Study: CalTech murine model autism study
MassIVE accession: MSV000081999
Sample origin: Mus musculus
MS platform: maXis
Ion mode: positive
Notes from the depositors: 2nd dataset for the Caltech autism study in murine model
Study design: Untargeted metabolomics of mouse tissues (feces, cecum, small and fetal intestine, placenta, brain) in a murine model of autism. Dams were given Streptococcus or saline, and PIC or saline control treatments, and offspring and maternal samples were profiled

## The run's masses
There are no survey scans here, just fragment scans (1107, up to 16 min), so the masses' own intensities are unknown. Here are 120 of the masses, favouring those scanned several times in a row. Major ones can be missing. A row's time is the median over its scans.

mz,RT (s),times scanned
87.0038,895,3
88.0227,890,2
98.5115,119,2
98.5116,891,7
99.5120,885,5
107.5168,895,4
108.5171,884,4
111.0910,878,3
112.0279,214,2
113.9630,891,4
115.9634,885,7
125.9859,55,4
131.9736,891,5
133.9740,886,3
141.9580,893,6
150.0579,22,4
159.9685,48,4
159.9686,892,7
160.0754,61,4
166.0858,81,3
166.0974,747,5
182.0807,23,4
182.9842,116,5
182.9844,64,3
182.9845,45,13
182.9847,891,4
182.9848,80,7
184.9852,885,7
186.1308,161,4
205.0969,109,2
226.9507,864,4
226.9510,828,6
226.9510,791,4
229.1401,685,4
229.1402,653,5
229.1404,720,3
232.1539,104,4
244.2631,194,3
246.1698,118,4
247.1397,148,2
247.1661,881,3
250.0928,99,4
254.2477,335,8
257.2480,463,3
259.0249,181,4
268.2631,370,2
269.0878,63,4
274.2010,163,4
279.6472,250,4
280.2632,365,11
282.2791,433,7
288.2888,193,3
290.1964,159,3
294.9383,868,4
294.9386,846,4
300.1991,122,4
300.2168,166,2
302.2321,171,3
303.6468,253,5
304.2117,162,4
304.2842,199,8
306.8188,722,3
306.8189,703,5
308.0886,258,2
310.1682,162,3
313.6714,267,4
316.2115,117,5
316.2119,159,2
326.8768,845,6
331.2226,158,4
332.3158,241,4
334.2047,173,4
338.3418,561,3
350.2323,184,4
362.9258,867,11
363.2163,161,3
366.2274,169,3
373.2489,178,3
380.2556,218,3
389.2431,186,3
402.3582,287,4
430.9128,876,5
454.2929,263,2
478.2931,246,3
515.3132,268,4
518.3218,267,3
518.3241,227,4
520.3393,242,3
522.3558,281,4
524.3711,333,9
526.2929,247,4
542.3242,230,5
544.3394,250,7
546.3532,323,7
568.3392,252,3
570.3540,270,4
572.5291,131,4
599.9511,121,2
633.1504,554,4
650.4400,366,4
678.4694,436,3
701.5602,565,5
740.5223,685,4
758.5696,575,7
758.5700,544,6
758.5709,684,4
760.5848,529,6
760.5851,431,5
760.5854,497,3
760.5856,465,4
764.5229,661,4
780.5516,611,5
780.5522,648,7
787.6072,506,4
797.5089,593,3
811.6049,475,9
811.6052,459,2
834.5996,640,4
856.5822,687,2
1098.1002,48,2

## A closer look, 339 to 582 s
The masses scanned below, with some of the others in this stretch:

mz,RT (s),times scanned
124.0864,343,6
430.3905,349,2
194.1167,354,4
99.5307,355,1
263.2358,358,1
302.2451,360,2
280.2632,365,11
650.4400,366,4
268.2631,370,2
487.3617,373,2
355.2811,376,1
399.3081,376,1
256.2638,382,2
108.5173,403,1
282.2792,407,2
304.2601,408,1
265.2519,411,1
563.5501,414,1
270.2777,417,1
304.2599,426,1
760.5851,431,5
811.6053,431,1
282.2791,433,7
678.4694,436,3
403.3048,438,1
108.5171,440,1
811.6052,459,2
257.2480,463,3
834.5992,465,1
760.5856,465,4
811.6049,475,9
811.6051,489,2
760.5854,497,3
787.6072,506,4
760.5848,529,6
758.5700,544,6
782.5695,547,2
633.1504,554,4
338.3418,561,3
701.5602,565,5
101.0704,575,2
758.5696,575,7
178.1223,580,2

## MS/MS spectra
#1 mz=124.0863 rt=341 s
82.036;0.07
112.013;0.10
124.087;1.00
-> The ion is C6H10N3+. This scan alone may not settle the call.

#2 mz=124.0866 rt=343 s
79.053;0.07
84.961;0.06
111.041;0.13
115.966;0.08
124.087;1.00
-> Tentative composition C6H10N3+.

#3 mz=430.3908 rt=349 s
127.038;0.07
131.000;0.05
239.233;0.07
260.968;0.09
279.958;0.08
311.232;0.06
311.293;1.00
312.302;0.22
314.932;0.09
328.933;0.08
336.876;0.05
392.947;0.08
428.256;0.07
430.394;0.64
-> Formula candidates: C25H52NO4+, score 0.10.

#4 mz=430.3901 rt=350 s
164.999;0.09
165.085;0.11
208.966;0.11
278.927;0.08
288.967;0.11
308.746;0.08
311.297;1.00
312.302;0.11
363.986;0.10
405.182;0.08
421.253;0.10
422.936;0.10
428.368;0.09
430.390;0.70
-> Tentative composition C25H52NO4+.

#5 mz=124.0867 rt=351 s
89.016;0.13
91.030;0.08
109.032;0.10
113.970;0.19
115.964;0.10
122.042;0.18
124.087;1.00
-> Likely formula C6H9N3 ([M+H]+, ion C6H10N3+).

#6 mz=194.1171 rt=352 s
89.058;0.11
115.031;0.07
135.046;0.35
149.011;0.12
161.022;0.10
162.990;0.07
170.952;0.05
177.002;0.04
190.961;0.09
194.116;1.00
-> Tentative composition C11H16NO2+.

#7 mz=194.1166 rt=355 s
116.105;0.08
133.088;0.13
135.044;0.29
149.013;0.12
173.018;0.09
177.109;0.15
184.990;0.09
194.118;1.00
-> Tentative composition C11H16NO2+.

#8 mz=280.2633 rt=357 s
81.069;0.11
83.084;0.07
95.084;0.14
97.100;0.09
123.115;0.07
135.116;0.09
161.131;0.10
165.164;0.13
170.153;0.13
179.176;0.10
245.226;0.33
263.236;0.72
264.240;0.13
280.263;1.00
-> A weak lead: FA 18:2 amide, C18H33NO, [M+H]+. (p = 0.60).
Peaks: 81.069 = C6H9+ (loss of C12H25NO); 97.100 = C7H13+ (loss of C11H21NO); 135.116 = C10H15+ (loss of C8H19NO); 165.164 = C12H21+ (loss of C6H13NO); 170.153 = C10H20NO+ (loss of C8H14); 245.226 = C18H29+ (loss of H2O + NH3); 263.236 = C18H31O+ (loss of NH3); 280.263 = C18H34NO+ precursor

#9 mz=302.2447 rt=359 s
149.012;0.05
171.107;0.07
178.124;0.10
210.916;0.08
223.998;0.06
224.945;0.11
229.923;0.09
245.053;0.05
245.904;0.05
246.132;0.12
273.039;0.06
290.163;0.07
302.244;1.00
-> The ion is C18H33NNaO+. Another ion of the same compound would help confirm this.

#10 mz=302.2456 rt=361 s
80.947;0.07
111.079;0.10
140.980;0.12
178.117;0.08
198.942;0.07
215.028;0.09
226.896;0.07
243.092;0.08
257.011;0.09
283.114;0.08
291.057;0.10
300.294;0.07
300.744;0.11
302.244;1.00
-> The ion is C18H33NNaO+. Another ion of the same compound would help confirm this.

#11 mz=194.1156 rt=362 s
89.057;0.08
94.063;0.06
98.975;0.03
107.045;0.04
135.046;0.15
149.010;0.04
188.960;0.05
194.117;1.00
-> Tentative composition C11H16NO2+. This scan alone may not settle the call.

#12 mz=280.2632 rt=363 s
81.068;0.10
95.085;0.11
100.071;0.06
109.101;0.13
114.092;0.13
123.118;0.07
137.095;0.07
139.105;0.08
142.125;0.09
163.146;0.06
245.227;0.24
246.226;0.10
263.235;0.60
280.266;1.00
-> Losses from the precursor: NH3 to 263.235. Formula candidates: C18H34NO+, score 0.87. Top candidate: [M+H]+ of C18H33NO. If C18H34NO+: assigned ions: 263.235 C18H31O+, 245.227 C18H29+, 137.095 C9H13O+, 114.092 C6H12NO+, 109.101 C8H13+, 95.085 C7H11+.

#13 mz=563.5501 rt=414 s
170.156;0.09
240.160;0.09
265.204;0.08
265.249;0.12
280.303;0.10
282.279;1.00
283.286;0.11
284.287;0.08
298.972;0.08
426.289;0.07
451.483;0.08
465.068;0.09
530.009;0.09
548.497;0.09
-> Tentative composition C36H71N2O2+. (p = 0.59).
Peaks: 282.279 = C18H36NO+; 451.483 = C31H63O+ (loss of C5H8N2O)

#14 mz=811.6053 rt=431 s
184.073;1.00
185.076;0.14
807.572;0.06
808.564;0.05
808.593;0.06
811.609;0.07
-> Probably PC 38:4, C46H84NO8P, as [M+H]+. The selected precursor is its M+1 isotope peak. (p = 0.89)

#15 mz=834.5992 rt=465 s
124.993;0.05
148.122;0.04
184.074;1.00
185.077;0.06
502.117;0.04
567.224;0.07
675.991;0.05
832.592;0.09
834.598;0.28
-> Probably PC 40:6, C48H84NO8P, as [M+H]+. (p = 0.75).
Peaks: 184.074 = C5H15NO4P+; 834.598 = C48H85NO8P+ precursor

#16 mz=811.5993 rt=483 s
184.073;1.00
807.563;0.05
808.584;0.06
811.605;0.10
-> A weak lead: PC 38:4, C46H84NO8P, [M+H]+. The selected precursor is its M+1 isotope peak. (p = 0.51)

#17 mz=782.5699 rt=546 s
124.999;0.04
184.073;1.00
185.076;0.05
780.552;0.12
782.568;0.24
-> Tentative composition C44H81NO8P+. (p = 0.70). Likely class: Glycerophospholipids.
Peaks: 124.999 = C2H6O4P+; 184.073 = C5H15NO4P+; 782.568 = C44H81NO8P+ precursor

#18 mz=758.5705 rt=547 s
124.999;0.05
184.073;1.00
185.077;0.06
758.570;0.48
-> A weak lead: PC 34:2, C42H80NO8P, [M+H]+. (p = 0.54).
Peaks: 124.999 = C2H6O4P+; 184.073 = C5H15NO4P+; 758.570 = C42H81NO8P+ precursor

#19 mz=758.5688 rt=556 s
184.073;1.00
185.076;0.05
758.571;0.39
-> A weak lead: PC 34:2, C42H80NO8P, [M+H]+. (p = 0.54).
Peaks: 184.073 = C5H15NO4P+; 758.571 = C42H81NO8P+ precursor

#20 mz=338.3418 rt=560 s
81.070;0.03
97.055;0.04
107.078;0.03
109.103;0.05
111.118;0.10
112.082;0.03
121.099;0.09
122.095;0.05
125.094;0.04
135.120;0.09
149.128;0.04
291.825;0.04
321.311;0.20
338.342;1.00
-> Tentative composition C22H44NO+.

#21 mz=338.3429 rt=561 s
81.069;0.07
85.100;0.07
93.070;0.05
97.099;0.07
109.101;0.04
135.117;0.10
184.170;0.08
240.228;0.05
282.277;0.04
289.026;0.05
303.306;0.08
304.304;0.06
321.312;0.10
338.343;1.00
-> Probably FA 22:1 amide, C22H43NO, as [M+H]+.

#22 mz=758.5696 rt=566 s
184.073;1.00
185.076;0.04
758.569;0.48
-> A weak lead: PC 34:2, C42H80NO8P, [M+H]+. (p = 0.54).
Peaks: 184.073 = C5H15NO4P+; 758.569 = C42H81NO8P+ precursor

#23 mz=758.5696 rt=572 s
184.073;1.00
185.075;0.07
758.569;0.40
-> A weak lead: PC 34:2, C42H80NO8P, [M+H]+. (p = 0.54).
Peaks: 184.073 = C5H15NO4P+; 758.569 = C42H81NO8P+ precursor

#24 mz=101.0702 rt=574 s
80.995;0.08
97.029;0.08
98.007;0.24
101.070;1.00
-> Tentative composition C4H9N2O+.

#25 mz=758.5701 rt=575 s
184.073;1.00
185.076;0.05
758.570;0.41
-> A weak lead: PC 34:2, C42H80NO8P, [M+H]+. (p = 0.54).
Peaks: 184.073 = C5H15NO4P+; 758.570 = C42H81NO8P+ precursor

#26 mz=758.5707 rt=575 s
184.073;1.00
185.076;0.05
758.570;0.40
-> A weak lead: PC 34:2, C42H80NO8P, [M+H]+. (p = 0.54).
Peaks: 184.073 = C5H15NO4P+; 758.570 = C42H81NO8P+ precursor

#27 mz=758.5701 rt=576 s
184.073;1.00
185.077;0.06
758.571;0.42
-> A weak lead: PC 34:2, C42H80NO8P, [M+H]+. (p = 0.54).
Peaks: 184.073 = C5H15NO4P+; 758.571 = C42H81NO8P+ precursor

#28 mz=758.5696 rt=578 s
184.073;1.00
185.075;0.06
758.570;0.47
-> A weak lead: PC 34:2, C42H80NO8P, [M+H]+. (p = 0.54).
Peaks: 184.073 = C5H15NO4P+; 758.570 = C42H81NO8P+ precursor

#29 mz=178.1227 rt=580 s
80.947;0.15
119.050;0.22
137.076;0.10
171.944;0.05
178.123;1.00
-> Tentative composition C11H16NO+.

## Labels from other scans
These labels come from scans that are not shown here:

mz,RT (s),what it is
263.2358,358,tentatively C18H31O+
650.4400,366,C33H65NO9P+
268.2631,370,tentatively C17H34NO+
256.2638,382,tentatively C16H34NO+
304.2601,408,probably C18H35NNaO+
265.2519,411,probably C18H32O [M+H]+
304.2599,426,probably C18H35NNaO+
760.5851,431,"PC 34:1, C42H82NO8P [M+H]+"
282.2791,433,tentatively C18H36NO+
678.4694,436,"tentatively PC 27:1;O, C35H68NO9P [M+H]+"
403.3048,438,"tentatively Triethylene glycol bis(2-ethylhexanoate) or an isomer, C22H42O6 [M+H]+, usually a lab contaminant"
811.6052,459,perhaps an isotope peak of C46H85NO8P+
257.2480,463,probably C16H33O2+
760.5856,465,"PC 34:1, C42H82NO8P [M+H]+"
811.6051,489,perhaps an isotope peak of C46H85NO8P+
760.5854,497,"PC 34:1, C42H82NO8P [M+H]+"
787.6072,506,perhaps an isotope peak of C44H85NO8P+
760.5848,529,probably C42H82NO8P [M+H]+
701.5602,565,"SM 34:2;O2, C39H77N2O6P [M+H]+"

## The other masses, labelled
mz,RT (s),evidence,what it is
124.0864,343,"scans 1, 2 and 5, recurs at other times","probably C6H9N3 [M+H]+ (perhaps background, or a peak's tail)"
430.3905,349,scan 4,tentatively C25H52NO4+
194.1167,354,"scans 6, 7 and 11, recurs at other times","tentatively C11H16NO2+ (perhaps background, or a peak's tail)"
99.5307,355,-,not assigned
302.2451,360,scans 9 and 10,probably C18H33NNaO+
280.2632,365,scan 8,"tentatively FA 18:2 amide, C18H33NO [M+H]+"
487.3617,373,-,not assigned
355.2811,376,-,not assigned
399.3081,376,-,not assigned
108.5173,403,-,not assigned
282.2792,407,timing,probably [M+NH4]+ of the molecule that gives 265.2519 (C18H32O)
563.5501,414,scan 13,tentatively C36H71N2O2+
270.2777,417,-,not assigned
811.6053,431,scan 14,perhaps an isotope peak of C46H85NO8P+
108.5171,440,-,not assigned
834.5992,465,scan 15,"likely PC 40:6, C48H84NO8P [M+H]+"
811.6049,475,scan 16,perhaps an isotope peak of C46H85NO8P+
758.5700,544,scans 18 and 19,"tentatively PC 34:2, C42H80NO8P [M+H]+"
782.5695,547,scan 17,tentatively C44H81NO8P+
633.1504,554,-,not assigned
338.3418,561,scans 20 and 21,"likely FA 22:1 amide, C22H43NO [M+H]+, usually a lab contaminant"
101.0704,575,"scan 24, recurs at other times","tentatively C4H9N2O+ (perhaps background, or a peak's tail)"
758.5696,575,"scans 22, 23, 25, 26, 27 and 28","tentatively PC 34:2, C42H80NO8P [M+H]+"
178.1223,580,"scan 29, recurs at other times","tentatively C11H16NO+ (perhaps background, or a peak's tail)"

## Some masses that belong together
- At 411 s, 2 masses probably come from one molecule, C18H32O: 265.2519 [M+H]+ and 282.2792 [M+NH4]+.